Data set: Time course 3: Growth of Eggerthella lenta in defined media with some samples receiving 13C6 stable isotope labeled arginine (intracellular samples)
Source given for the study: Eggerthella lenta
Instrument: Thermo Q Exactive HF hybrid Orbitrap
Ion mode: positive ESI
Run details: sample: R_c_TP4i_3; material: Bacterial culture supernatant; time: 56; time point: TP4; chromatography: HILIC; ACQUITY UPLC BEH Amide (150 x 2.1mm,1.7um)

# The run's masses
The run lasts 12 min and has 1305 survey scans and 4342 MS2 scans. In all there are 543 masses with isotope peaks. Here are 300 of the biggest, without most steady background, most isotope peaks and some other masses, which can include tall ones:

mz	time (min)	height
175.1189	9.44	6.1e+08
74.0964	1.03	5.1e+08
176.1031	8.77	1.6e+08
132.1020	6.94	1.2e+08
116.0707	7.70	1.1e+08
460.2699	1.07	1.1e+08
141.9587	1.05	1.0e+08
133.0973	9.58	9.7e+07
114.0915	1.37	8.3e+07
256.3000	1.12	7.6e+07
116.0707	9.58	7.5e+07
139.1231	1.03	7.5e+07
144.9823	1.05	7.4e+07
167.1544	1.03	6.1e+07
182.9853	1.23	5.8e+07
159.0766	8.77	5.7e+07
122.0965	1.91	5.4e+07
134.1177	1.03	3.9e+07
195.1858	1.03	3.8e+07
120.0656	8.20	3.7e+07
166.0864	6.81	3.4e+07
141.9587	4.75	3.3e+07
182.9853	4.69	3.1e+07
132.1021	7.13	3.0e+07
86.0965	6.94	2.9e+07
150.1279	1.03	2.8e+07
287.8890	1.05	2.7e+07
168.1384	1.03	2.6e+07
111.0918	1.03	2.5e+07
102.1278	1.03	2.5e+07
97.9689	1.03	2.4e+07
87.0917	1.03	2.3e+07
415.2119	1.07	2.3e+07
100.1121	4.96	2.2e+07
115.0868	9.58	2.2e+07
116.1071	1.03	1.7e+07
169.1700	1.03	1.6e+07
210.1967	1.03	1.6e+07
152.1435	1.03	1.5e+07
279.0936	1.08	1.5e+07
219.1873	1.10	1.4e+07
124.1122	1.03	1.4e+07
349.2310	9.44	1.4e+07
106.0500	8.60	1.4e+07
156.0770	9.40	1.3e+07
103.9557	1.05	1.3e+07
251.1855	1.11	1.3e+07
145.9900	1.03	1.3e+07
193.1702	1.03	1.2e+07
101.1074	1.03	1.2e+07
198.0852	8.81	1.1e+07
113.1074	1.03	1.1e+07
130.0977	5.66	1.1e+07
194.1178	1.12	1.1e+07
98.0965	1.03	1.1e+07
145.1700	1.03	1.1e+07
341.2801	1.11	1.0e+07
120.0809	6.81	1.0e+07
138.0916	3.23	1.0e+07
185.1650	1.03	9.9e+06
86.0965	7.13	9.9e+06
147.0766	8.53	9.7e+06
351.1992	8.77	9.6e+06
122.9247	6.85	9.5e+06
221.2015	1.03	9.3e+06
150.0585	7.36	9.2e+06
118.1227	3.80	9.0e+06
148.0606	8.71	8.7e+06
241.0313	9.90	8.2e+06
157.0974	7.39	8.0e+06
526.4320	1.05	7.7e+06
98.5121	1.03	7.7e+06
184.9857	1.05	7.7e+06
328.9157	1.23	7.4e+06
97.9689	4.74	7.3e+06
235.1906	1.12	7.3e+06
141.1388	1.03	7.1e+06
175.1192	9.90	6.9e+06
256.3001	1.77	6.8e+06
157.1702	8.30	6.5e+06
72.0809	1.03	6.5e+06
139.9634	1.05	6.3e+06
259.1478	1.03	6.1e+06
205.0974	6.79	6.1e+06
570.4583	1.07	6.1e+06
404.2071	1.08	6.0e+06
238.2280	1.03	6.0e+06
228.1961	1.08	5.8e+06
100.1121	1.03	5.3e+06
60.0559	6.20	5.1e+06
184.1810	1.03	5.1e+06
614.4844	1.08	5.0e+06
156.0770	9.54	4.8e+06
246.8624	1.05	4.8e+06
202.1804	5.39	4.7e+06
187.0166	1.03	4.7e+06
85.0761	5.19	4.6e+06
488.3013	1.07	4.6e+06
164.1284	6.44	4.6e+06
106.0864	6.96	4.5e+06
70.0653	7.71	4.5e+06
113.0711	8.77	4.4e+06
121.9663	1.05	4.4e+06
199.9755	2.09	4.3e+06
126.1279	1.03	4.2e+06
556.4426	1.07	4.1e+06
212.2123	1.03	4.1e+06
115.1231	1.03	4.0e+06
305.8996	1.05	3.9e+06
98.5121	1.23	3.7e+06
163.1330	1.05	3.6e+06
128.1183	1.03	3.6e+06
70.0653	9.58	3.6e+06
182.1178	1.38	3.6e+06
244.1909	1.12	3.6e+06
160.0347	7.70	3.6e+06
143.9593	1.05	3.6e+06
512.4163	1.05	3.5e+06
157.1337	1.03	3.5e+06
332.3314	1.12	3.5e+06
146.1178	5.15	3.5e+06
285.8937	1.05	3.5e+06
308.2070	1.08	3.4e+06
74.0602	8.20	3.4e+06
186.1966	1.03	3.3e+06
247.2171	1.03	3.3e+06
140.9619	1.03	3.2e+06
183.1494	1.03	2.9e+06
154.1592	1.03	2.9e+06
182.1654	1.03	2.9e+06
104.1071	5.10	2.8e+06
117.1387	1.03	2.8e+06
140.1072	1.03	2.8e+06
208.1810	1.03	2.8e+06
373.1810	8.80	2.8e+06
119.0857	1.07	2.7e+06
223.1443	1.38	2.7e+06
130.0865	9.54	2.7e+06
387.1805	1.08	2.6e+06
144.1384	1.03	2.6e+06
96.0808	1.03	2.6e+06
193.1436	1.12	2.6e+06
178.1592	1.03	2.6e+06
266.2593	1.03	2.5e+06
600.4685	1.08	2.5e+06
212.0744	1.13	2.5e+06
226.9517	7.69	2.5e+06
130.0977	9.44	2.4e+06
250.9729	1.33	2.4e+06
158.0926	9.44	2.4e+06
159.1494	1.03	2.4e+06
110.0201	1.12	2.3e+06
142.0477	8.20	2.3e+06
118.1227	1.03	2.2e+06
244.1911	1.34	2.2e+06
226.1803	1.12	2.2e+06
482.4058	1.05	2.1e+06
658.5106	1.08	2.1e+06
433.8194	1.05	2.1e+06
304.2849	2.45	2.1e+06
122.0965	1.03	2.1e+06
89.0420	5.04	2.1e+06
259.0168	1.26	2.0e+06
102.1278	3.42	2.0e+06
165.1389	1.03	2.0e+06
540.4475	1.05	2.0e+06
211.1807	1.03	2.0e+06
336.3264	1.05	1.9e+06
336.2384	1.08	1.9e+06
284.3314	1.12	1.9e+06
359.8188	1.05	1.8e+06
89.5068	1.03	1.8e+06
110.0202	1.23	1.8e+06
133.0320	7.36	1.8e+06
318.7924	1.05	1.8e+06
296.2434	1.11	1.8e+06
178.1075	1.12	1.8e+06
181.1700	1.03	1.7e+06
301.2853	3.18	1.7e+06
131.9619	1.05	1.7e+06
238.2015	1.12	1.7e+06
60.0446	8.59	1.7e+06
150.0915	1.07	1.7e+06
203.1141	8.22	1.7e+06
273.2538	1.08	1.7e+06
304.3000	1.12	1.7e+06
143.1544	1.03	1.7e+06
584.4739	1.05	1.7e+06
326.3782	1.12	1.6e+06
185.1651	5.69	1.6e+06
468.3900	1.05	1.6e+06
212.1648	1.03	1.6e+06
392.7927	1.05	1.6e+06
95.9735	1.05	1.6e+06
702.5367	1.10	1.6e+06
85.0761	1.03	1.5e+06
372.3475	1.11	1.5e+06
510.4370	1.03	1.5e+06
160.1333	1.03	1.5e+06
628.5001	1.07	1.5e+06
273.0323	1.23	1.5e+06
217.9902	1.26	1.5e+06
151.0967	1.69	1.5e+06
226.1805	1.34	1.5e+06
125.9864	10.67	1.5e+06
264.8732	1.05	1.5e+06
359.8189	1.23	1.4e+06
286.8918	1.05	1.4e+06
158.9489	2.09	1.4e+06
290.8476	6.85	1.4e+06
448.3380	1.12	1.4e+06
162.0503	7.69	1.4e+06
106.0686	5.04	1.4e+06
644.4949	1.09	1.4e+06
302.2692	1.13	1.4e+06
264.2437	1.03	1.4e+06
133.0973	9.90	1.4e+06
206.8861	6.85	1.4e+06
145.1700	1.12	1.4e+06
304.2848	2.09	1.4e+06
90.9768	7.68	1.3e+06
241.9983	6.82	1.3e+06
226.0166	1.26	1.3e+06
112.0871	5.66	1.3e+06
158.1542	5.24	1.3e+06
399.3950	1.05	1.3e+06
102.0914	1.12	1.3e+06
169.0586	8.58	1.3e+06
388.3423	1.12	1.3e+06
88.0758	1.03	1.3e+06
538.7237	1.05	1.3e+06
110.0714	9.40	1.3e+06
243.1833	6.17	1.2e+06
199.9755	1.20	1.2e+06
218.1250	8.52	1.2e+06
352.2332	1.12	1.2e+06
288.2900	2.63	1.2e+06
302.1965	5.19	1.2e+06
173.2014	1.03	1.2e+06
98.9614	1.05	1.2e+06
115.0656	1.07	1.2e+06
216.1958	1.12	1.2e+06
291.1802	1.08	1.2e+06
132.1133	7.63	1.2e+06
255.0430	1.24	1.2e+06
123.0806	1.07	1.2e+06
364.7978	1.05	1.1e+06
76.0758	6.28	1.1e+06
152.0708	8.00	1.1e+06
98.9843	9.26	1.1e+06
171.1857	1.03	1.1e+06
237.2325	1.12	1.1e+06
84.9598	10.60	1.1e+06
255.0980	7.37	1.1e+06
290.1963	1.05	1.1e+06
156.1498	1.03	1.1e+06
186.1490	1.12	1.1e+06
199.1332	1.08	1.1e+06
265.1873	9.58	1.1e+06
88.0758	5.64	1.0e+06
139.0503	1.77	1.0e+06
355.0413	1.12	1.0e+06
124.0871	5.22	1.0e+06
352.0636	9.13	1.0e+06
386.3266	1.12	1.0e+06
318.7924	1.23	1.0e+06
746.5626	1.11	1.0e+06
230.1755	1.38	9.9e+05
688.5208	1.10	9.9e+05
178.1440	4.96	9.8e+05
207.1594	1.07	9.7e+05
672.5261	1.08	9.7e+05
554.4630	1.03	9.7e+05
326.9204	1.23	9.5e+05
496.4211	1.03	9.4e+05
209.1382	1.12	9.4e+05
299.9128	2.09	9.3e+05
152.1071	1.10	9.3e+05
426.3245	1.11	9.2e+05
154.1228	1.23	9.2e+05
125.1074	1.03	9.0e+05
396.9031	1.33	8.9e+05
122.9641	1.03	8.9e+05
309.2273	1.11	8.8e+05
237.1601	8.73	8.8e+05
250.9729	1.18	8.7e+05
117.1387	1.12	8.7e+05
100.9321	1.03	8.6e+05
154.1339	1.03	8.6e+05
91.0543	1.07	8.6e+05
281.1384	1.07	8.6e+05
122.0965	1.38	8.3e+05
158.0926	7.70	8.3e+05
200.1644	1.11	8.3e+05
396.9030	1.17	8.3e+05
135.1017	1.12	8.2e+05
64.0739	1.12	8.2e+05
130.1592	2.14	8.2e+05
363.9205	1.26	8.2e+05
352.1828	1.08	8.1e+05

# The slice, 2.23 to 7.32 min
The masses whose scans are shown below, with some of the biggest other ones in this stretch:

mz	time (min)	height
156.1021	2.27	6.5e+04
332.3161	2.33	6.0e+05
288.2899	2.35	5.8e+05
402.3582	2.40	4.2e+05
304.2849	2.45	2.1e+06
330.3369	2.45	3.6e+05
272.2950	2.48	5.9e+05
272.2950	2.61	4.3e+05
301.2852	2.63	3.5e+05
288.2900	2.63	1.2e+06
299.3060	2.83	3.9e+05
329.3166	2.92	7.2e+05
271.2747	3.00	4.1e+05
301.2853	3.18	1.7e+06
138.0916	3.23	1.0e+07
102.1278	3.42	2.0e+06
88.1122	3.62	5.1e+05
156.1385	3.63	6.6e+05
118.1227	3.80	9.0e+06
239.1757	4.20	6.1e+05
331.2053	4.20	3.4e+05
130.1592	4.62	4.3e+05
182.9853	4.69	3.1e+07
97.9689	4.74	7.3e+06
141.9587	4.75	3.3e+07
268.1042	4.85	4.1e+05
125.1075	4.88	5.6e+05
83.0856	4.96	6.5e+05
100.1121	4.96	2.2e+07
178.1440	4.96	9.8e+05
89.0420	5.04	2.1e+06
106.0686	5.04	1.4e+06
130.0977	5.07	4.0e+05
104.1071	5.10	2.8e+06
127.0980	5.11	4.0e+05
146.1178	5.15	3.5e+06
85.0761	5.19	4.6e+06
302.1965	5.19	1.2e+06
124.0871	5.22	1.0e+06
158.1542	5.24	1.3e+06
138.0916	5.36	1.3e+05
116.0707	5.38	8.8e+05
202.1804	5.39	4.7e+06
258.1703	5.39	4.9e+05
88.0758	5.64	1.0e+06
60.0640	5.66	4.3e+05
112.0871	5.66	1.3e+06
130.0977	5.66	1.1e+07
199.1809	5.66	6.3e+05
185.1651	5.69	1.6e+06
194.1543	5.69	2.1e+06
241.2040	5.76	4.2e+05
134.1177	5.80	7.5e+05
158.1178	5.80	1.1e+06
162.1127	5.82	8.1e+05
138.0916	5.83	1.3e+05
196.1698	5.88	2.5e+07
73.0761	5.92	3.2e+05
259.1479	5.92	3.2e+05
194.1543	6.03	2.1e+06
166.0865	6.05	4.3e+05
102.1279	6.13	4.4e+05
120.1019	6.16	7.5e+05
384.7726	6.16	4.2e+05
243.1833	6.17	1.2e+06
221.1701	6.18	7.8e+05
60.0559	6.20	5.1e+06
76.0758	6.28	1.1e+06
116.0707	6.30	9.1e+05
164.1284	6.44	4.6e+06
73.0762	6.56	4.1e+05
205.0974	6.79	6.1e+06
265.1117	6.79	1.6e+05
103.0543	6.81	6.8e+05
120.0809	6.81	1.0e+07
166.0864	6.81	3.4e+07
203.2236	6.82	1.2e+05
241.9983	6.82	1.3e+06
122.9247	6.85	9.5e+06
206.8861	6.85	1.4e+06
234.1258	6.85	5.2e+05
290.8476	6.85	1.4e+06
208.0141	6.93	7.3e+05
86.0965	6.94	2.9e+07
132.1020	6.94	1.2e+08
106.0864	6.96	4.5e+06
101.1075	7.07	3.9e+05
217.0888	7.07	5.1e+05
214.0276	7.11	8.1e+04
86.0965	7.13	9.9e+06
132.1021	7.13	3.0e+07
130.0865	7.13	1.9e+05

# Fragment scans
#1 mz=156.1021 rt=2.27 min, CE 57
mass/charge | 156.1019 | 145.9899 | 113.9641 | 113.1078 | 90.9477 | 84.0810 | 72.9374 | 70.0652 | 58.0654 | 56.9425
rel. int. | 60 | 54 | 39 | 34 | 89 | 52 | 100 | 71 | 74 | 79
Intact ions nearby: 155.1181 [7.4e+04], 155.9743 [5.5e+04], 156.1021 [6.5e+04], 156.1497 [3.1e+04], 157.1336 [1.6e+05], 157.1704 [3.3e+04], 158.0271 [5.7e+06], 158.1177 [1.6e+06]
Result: Ion formula probably C8H14NO2+. This spectrum alone may not be enough to confirm it. Some main peaks are unassigned, so the spectrum may be mixed. The spectrum may be mixed.

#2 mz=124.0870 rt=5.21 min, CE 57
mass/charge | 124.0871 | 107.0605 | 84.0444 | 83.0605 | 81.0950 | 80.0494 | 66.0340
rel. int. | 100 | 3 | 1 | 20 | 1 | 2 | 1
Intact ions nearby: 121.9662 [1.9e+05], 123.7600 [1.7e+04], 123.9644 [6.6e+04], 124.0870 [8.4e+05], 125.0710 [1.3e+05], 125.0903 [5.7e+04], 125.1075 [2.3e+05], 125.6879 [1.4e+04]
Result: The ion is C6H10N3+. (p = 1.00) Class: Diazines.

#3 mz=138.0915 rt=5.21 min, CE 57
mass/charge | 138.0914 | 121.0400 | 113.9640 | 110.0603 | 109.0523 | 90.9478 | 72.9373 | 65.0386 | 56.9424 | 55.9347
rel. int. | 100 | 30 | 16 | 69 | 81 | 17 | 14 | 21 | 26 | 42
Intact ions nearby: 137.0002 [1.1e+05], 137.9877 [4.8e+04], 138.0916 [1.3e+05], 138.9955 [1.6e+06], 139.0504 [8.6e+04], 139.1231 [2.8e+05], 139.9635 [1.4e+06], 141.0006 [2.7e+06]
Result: C8H12NO+; most likely C8H11NO as [M+H]+. No structure assigned. (p = 0.96)

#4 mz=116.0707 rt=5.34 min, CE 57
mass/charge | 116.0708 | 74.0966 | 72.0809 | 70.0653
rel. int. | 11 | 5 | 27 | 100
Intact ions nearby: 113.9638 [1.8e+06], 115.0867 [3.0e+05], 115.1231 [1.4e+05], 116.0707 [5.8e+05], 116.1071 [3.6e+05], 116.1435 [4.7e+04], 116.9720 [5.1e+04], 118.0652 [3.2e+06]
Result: Fragment formulas: 72.0809 C4H10N+, 70.0653 C4H8N+. [M+H]+ of C5H9NO2: Proline, O=C(O)C1CCCN1. (p = 0.96).
Possible structures for C5H9NO2 [M+H]+ (probability): Proline, O=C(O)C1CCCN1, p=0.96; none of these, p=0.04

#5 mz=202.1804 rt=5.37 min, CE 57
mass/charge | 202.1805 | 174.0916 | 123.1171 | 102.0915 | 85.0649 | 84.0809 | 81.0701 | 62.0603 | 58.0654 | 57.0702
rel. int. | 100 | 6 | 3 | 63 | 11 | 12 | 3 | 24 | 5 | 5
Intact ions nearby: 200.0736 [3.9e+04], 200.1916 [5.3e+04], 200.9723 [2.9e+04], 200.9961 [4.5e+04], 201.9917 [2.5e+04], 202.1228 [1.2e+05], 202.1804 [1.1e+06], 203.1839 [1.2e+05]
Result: C11H23NO2, seen as [M+H]+. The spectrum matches 4-Hydroxy-1-(2-hydroxyethyl)-2,2,6,6-tetramethylpiperidine, CC1(C)CC(O)CC(C)(C)N1CCO (MSI level 2).

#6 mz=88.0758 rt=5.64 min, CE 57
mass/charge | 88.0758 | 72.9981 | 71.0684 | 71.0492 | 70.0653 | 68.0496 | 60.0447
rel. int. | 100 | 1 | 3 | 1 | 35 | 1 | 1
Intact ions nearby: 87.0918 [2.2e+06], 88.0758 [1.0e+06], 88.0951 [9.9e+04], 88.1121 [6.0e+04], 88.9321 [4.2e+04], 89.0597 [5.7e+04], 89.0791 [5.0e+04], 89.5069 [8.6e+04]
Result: Peaks explained: 70.0653 C4H8N+, 60.0447 C2H6NO+. C4H10NO+; most likely C4H9NO as [M+H]+. No structure assigned. (p = 0.97).
Possible structures for C4H9NO [M+H]+ (probability): 4-Aminobutanal, NCCCC=O, p=0.13; none of these, p=0.87

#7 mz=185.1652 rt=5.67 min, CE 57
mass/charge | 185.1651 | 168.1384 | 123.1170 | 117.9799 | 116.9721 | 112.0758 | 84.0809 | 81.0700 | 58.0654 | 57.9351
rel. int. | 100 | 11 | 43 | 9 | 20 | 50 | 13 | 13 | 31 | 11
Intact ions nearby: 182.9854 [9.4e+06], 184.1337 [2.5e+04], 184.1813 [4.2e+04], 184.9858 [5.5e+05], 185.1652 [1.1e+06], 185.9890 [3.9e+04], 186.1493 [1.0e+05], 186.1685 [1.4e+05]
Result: The ion is C10H21N2O+. (p = 0.95)

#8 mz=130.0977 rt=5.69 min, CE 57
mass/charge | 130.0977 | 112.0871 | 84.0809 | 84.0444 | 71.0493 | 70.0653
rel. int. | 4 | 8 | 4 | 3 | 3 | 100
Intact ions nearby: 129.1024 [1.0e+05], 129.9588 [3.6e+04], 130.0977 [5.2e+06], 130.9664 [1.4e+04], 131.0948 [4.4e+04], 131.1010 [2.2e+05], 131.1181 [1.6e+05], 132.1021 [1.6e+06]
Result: C5H12N3O+; most likely C5H11N3O as [M+H]+. No structure assigned. (p = 0.88).
Possible structures for C5H11N3O [M+H]+ (probability): 4-guanidinobutanal, N=C(N)NCCCC=O, p=0.26; 2-hydroxypyrrolidine-1-carboximidamide, N=C(N)N1CCCC1O, p=0.15; none of these, p=0.59

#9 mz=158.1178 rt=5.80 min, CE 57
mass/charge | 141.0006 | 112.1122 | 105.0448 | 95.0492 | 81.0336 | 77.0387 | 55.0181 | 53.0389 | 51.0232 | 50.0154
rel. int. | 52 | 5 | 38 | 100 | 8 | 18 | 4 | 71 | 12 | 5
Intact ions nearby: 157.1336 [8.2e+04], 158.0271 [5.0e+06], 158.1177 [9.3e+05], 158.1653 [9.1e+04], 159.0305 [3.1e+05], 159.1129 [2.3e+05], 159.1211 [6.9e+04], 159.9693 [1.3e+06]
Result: The ion is C8H16NO2+. (p = 0.98)

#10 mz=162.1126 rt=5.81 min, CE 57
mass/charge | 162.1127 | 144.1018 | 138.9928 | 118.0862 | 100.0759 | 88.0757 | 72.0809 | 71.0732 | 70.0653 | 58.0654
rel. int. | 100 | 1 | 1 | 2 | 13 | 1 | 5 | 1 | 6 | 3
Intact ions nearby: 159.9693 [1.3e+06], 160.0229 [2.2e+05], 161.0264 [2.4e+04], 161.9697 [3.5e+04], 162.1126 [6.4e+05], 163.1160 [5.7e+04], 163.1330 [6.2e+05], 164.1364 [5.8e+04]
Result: The ion is C7H16NO3+. (p = 0.99)

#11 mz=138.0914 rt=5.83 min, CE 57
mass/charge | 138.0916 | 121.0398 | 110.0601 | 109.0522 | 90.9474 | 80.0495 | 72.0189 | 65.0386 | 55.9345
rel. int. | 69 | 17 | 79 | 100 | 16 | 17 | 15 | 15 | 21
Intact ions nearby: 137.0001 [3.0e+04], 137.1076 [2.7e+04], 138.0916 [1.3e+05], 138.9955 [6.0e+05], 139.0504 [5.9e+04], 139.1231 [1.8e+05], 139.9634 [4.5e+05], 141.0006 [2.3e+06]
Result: Assigned product ions: 110.0601 C6H8NO+, 80.0495 C5H6N+, 65.0386 C5H5+. C8H12NO+; most likely C8H11NO as [M+H]+. No structure assigned. (p = 0.97)

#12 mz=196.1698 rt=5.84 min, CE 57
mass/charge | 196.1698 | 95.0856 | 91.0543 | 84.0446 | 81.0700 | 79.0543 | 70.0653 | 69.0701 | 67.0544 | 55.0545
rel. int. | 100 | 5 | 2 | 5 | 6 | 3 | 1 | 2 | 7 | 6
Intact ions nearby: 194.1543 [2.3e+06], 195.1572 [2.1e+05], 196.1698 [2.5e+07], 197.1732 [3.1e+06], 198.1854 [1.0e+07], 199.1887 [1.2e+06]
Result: C12H22NO+; most likely C12H21NO as [M+H]+. No structure assigned. (p = 0.75).
Possible structures for C12H21NO [M+H]+ (probability): 5-[(E)-oct-1-enyl]pyrrolidin-2-one, CCCCCCC=CC1CCC(=O)N1, p=0.16; none of these, p=0.84

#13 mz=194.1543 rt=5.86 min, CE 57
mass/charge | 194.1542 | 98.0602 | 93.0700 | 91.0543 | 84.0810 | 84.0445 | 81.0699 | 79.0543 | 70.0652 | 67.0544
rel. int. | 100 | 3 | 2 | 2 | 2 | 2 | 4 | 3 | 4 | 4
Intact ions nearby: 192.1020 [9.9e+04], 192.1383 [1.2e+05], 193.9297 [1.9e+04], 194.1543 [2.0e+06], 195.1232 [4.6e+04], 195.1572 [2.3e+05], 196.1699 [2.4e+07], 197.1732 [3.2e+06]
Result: Fragment formulas: 81.0699 C6H9+, 70.0652 C4H8N+, 67.0544 C5H7+. C12H20NO+; most likely C12H19NO as [M+H]+. No structure assigned. (p = 0.86).
Possible structures for C12H19NO [M+H]+ (probability): 1-azatricyclo[7.3.1.05,13]tridecan-2-one, O=C1CCC2CCCC3CCCN1C32, p=0.15; 4-methyl-9-azatricyclo[7.3.0.03,5]dodecan-8-one, CC1C2CCC(=O)N3CCCC3CC12, p=0.06; C=CCC1CCCC(=O)N2CCCC12, p=0.05; none of these, p=0.74

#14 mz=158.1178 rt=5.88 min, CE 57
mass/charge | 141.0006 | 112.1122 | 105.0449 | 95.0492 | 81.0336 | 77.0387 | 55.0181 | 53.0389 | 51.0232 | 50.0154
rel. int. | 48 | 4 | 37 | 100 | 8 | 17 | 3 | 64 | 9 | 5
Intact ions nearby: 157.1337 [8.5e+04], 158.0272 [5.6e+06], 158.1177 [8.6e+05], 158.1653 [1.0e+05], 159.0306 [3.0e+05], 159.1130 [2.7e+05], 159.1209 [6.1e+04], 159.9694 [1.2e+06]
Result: Fragment formulas: 95.0492 C6H7O+, 77.0387 C6H5+, 53.0389 C4H5+, 51.0232 C4H3+. The ion is C8H16NO2+. (p = 0.98)

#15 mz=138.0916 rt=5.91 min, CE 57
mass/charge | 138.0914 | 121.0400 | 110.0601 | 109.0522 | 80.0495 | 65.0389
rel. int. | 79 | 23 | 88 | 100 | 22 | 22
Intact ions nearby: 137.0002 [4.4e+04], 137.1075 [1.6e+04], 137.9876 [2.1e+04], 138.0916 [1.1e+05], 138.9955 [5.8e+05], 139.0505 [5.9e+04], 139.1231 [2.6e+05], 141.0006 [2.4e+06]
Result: C8H12NO+; most likely C8H11NO as [M+H]+. No structure assigned. (p = 0.96).
Possible structures for C8H11NO [M+H]+ (probability): p-phenetidine, CCOc1ccc(N)cc1, p=0.10; 4-(ethylamino)phenol, CCNc1ccc(O)cc1, p=0.03; none of these, p=0.87

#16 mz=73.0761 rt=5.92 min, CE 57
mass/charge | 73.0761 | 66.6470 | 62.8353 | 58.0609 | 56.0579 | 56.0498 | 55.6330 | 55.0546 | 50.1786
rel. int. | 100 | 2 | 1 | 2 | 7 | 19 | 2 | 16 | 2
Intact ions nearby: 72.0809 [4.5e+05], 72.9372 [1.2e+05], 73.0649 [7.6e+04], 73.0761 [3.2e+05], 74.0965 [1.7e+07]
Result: Mass differences fit NH3 to 56.0498. C3H9N2+; most likely C3H8N2 as [M+H]+. No structure assigned.

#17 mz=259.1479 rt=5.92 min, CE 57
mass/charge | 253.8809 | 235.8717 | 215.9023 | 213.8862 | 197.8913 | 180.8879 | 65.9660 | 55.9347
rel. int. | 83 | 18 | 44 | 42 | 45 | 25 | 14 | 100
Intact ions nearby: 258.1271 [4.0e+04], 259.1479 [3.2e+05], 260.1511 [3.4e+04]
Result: Reads as inorganic or metal-containing ion. (p = 0.80)

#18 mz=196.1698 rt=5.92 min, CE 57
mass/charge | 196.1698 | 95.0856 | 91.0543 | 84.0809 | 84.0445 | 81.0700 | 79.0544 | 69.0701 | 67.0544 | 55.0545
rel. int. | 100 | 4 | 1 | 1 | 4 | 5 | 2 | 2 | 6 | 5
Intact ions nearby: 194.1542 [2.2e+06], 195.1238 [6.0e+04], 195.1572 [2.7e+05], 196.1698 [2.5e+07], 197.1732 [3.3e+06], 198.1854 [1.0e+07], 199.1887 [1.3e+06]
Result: C12H22NO+; most likely C12H21NO as [M+H]+. No structure assigned. (p = 0.75).
Possible structures for C12H21NO [M+H]+ (probability): 5-[(E)-oct-1-enyl]pyrrolidin-2-one, CCCCCCC=CC1CCC(=O)N1, p=0.16; none of these, p=0.84

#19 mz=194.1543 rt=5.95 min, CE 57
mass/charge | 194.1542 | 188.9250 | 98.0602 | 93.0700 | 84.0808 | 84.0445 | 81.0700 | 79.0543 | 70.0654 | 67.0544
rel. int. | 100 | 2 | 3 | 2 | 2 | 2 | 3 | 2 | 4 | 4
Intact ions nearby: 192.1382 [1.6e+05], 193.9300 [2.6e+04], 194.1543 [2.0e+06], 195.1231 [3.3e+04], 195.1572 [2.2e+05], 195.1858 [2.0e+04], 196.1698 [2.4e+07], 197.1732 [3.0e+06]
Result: C12H20NO+; most likely C12H19NO as [M+H]+. No structure assigned. (p = 0.86).
Possible structures for C12H19NO [M+H]+ (probability): 1-azatricyclo[7.3.1.05,13]tridecan-2-one, O=C1CCC2CCCC3CCCN1C32, p=0.15; 4-methyl-9-azatricyclo[7.3.0.03,5]dodecan-8-one, CC1C2CCC(=O)N3CCCC3CC12, p=0.06; C=CCC1CCCC(=O)N2CCCC12, p=0.05; none of these, p=0.74

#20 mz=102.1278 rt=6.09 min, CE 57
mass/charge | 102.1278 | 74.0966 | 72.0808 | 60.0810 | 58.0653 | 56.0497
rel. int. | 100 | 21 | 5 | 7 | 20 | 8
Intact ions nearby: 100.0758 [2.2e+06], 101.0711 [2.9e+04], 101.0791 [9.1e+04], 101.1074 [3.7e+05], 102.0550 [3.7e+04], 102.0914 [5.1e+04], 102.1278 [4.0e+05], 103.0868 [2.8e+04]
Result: The ion is C6H16N+. (p = 1.00) Class: Organonitrogen compounds.

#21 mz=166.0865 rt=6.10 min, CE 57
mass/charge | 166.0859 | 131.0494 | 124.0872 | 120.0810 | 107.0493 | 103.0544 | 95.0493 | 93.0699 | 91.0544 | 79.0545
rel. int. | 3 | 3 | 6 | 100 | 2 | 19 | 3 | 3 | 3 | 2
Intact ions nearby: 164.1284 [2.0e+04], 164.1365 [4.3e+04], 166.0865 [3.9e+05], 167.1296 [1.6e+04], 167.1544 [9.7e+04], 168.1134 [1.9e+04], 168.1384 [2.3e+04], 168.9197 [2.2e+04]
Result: [M+H]+ of Phenylalanine (C9H11NO2); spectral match. c1ccccc1CC(N)C(=O)O

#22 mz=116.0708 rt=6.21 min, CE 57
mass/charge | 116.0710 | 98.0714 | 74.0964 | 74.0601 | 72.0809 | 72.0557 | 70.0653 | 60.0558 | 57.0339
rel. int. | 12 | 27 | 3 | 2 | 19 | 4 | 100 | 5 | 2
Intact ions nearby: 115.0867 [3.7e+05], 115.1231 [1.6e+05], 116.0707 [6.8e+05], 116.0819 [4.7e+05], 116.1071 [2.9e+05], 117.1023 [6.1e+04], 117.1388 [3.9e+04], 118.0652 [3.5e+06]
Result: [M+H]+ of C5H9NO2: Proline, O=C(O)C1CCCN1. (p = 0.91). Class: Carboxylic acids and derivatives.
Possible structures for C5H9NO2 [M+H]+ (probability): Proline, O=C(O)C1CCCN1, p=0.91; none of these, p=0.09

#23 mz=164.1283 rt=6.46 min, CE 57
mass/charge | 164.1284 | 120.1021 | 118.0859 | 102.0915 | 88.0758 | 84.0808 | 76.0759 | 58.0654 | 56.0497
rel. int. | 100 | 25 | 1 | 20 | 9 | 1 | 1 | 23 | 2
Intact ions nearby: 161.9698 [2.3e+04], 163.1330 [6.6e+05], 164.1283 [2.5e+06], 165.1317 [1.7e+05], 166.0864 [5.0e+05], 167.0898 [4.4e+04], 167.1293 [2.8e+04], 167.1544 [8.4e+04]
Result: The ion is C7H18NO3+. (p = 1.00) Class: Organonitrogen compounds.

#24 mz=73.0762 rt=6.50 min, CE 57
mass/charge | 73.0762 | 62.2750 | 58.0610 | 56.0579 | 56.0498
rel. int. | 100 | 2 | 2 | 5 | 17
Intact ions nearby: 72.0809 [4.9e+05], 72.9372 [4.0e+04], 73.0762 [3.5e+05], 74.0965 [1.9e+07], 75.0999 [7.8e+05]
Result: Mass differences fit NH3 to 56.0498. C3H9N2+; most likely C3H8N2 as [M+H]+. No structure assigned. (p = 0.98)

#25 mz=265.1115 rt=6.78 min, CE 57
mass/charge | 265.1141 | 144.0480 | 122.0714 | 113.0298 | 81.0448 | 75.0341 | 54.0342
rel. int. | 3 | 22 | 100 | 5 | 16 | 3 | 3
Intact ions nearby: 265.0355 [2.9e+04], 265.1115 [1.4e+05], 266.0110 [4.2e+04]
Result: Level 2: Thiamine | C12H17N4OS | [M]+ | Cc1ncc(C[n+]2csc(CCO)c2C)c(=N)[nH]1

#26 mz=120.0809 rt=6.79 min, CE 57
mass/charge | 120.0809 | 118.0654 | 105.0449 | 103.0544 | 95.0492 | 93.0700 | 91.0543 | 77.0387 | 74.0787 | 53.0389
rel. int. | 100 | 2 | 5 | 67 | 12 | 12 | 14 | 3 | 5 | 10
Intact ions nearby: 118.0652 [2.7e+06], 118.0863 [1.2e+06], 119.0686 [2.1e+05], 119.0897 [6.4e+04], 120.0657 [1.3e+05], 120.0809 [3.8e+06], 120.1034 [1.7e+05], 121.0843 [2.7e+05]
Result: The ion is C8H10N+. Possibly formed in the source. (p = 1.00)

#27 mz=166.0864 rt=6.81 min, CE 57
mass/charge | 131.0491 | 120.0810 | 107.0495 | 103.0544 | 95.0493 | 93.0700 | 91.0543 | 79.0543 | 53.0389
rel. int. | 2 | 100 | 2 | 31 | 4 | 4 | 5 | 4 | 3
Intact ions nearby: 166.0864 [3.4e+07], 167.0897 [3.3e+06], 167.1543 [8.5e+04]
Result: Fragment formulas: 120.0810 C8H10N+, 103.0544 C8H7+. C9H11NO2, seen as [M+H]+. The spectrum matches Phenylalanine, NC(Cc1ccccc1)C(=O)O (MSI level 2).

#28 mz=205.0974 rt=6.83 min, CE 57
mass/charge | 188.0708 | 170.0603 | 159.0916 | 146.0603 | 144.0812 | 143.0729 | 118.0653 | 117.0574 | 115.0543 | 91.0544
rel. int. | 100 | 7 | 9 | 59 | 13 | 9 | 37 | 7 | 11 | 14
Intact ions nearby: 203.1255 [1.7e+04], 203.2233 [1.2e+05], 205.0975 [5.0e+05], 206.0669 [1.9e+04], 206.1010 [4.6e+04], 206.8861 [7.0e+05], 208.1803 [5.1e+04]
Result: Level 2: Tryptophan | C11H12N2O2 | [M+H]+ | NC(Cc1c[nH]c2ccccc12)C(=O)O

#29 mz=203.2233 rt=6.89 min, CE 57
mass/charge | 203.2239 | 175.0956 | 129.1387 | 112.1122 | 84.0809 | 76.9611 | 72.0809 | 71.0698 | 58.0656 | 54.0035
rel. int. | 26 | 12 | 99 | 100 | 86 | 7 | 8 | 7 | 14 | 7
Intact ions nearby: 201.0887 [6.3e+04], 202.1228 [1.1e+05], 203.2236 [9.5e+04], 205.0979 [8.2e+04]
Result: Neutral formula C10H26N4 ([M+H]+); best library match Spermine, SMILES NCCCNCCCCNCCCN.

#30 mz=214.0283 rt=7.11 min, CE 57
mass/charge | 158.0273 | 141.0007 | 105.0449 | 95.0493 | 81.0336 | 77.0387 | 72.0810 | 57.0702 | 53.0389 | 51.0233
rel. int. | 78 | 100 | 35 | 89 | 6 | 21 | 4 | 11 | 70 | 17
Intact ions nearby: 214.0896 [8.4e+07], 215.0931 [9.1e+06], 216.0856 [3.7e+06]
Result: Assigned product ions: 158.0273 C6H8NO2S+, 141.0007 C6H5O2S+, 95.0493 C6H7O+, 53.0389 C4H5+. C7H8N3O3S+; most likely C7H7N3O3S as [M+H]+. No structure assigned. (p = 0.93).
Possible structures for C7H7N3O3S [M+H]+ (probability): N=NC(=O)NS(=O)(=O)c1ccccc1 (in silico), p=0.09; benzenesulfonyliminourea, NC(=O)N=NS(=O)(=O)c1ccccc1, p=0.07; none of these, p=0.84

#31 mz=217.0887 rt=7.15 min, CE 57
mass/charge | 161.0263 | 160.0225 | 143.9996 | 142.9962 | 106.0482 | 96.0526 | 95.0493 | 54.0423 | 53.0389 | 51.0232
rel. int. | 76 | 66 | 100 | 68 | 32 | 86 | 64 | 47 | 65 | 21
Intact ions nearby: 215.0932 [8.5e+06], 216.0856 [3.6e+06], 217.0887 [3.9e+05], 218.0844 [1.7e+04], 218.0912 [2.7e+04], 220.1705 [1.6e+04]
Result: Probably not a sample metabolite as such: magnesium adduct ion, MgC4H16N3O4Na+. (p = 0.55)

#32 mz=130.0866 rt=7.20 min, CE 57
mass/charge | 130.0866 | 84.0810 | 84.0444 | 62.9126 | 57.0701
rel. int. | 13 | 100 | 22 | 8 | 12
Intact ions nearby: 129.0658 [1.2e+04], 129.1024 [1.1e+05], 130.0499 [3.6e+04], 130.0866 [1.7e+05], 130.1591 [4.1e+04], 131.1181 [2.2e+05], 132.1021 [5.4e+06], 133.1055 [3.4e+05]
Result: Mass differences fit CH2O2 to 84.0810, C2H6O to 84.0444. C6H12NO2+; most likely C6H11NO2 as [M+H]+. No structure assigned. (p = 0.77).
Possible structures for C6H11NO2 [M+H]+ (probability): cycloleucine, NC1(C(=O)O)CCCC1, p=0.34; none of these, p=0.66

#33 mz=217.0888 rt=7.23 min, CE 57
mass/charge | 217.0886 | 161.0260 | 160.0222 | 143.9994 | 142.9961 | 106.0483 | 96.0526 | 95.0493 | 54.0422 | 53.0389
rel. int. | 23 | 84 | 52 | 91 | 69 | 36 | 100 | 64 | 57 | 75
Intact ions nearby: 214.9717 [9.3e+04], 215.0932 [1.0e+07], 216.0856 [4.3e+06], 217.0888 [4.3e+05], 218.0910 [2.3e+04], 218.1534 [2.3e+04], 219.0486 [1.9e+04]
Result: Probably not a sample metabolite as such: magnesium adduct ion, MgC4H16N3O4Na+. (p = 0.55)

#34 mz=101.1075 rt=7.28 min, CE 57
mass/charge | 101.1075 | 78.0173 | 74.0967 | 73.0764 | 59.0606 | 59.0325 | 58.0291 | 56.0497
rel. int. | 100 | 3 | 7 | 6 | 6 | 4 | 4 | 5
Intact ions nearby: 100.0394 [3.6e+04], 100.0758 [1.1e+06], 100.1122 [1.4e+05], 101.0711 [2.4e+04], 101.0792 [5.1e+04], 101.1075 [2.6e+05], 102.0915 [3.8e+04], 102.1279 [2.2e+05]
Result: Mass differences fit HCN to 74.0967, C2H4 to 73.0764, C3H6 to 59.0606, C2H7N to 56.0497. Assigned ions: 74.0967 C4H12N+, 73.0764 C3H9N2+, 59.0606 C2H7N2+. C5H13N2+; most likely C5H12N2 as [M+H]+. No structure assigned. (p = 0.88).
Possible structures for C5H12N2 [M+H]+ (probability): N,N-diethylmethanimidamide, CCN(C=N)CC, p=0.10; none of these, p=0.90

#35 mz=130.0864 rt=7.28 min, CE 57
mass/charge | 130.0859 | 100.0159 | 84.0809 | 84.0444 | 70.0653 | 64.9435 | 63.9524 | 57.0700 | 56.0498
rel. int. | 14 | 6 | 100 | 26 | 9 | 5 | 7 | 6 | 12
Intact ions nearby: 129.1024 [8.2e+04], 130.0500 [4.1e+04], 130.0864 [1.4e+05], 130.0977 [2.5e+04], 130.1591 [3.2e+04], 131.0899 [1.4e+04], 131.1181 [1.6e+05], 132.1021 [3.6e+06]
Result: Mass differences fit CH2O2 to 84.0809, C2H6O to 84.0444. Tentatively Pipecolic acid, O=C(O)C1CCCCN1 (C6H11NO2, [M+H]+). (p = 0.68). Class: Carboxylic acids and derivatives.
Possible structures for C6H11NO2 [M+H]+ (probability): Pipecolic acid, O=C(O)C1CCCCN1, p=0.68; none of these, p=0.32

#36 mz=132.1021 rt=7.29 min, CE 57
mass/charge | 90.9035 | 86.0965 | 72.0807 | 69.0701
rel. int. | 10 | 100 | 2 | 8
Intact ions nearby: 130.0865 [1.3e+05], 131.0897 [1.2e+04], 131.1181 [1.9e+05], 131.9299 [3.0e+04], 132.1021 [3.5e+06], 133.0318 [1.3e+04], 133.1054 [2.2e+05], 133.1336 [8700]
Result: Mass differences fit CH2O2 to 86.0965. Assigned ions: 86.0965 C5H12N+, 69.0701 C5H9+. Tentatively Leucine, CC(C)CC(N)C(=O)O or a related isomer (C6H13NO2, [M+H]+). (p = 0.55) Class: Carboxylic acids and derivatives.

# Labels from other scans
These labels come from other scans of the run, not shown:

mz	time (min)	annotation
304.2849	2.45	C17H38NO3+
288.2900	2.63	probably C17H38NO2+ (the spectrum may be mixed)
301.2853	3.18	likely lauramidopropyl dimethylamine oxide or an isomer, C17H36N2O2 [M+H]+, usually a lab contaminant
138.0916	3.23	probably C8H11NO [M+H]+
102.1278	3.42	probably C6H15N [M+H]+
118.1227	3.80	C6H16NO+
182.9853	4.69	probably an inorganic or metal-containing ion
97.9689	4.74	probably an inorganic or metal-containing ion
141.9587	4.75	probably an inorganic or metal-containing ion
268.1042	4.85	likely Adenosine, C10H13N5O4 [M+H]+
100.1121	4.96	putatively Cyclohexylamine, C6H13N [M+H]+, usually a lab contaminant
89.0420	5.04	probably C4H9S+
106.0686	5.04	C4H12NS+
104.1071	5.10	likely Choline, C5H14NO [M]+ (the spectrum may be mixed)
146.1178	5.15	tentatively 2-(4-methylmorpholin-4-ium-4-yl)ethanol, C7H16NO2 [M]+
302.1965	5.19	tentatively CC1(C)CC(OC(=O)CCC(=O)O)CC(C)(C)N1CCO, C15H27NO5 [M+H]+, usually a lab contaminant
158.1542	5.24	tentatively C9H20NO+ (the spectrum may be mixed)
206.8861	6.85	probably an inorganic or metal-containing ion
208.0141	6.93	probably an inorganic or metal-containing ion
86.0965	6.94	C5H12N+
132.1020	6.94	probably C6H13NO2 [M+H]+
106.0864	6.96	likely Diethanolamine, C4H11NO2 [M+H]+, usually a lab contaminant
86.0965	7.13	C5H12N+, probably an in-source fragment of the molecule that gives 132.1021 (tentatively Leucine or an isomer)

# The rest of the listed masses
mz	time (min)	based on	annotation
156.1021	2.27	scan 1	tentatively C8H14NO2+ (the spectrum may be mixed)
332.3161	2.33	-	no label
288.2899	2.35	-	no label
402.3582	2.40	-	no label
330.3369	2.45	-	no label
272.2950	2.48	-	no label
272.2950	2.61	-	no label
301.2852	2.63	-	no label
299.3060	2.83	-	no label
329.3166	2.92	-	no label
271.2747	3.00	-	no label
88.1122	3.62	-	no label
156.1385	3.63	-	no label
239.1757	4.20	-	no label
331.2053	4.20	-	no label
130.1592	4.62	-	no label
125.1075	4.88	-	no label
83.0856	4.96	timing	probably [M+H-NH3]+ of the molecule that gives 100.1121 (putatively Cyclohexylamine), usually a lab contaminant
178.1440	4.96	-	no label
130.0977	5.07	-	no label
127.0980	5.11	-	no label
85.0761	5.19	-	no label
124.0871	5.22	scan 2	C6H10N3+
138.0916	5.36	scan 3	probably C8H11NO [M+H]+
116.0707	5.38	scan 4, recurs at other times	Proline, C5H9NO2 [M+H]+ (perhaps background, or a peak's tail)
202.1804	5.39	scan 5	putatively 4-Hydroxy-1-(2-hydroxyethyl)-2,2,6,6-tetramethylpiperidine, C11H23NO2 [M+H]+, usually a lab contaminant
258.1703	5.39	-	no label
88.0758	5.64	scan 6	probably C4H9NO [M+H]+
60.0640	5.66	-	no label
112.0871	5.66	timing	probably [M+H-H2O]+ of the molecule that gives 130.0977 (C5H11N3O)
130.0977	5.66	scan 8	probably C5H11N3O [M+H]+
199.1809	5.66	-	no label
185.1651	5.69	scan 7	C10H21N2O+
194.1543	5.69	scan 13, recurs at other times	probably C12H19NO [M+H]+ (perhaps background, or a peak's tail)
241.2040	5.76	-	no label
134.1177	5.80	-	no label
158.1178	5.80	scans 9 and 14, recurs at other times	C8H16NO2+ (perhaps background, or a peak's tail)
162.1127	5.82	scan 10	C7H16NO3+
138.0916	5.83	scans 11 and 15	probably C8H11NO [M+H]+
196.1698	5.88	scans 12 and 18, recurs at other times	probably C12H21NO [M+H]+ (perhaps background, or a peak's tail)
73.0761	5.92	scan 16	probably C3H8N2 [M+H]+
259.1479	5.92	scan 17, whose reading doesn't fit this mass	no label
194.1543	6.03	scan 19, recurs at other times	probably C12H19NO [M+H]+ (perhaps background, or a peak's tail)
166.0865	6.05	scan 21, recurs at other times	putatively Phenylalanine, C9H11NO2 [M+H]+ (perhaps background, or a peak's tail)
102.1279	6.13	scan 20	C6H16N+
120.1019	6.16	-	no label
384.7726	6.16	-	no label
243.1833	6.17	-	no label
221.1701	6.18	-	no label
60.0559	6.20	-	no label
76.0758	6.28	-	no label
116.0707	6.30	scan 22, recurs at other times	Proline, C5H9NO2 [M+H]+ (perhaps background, or a peak's tail)
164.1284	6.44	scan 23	C7H18NO3+
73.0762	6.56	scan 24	probably C3H8N2 [M+H]+
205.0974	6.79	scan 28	putatively Tryptophan, C11H12N2O2 [M+H]+
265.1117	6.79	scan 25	putatively Thiamine, C12H17N4OS [M]+
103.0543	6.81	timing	probably an in-source fragment of the molecule that gives 166.0864 (putatively Phenylalanine)
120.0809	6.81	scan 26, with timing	C8H10N+, probably an in-source fragment of the molecule that gives 166.0864 (putatively Phenylalanine)
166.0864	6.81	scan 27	putatively Phenylalanine, C9H11NO2 [M+H]+
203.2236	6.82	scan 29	putatively Spermine, C10H26N4 [M+H]+
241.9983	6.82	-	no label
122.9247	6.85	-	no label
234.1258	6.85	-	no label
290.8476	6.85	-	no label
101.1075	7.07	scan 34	probably C5H12N2 [M+H]+
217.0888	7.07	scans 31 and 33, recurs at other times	probably a magnesium adduct ion (perhaps background, or a peak's tail)
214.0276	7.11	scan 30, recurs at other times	probably C7H7N3O3S [M+H]+ (perhaps background, or a peak's tail)
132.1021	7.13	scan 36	tentatively Leucine or an isomer, C6H13NO2 [M+H]+
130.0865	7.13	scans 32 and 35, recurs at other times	tentatively Pipecolic acid, C6H11NO2 [M+H]+ (perhaps background, or a peak's tail)

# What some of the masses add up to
- At 4.96 min, 2 masses probably come from one molecule, putatively Cyclohexylamine (C6H13N), usually a lab contaminant: 100.1121 [M+H]+ and 83.0856 [M+H-NH3]+.
- At 5.66 min, 2 masses probably come from one molecule, C5H11N3O: 130.0977 [M+H]+ and 112.0871 [M+H-H2O]+.
- At 6.81 min, 3 masses probably come from one molecule, putatively Phenylalanine (C9H11NO2): 166.0864 [M+H]+, 103.0543 fragment and 120.0809 fragment.
- At 7.13 min, 2 masses probably come from one molecule, tentatively Leucine or an isomer (C6H13NO2): 132.1021 [M+H]+ and 86.0965 fragment.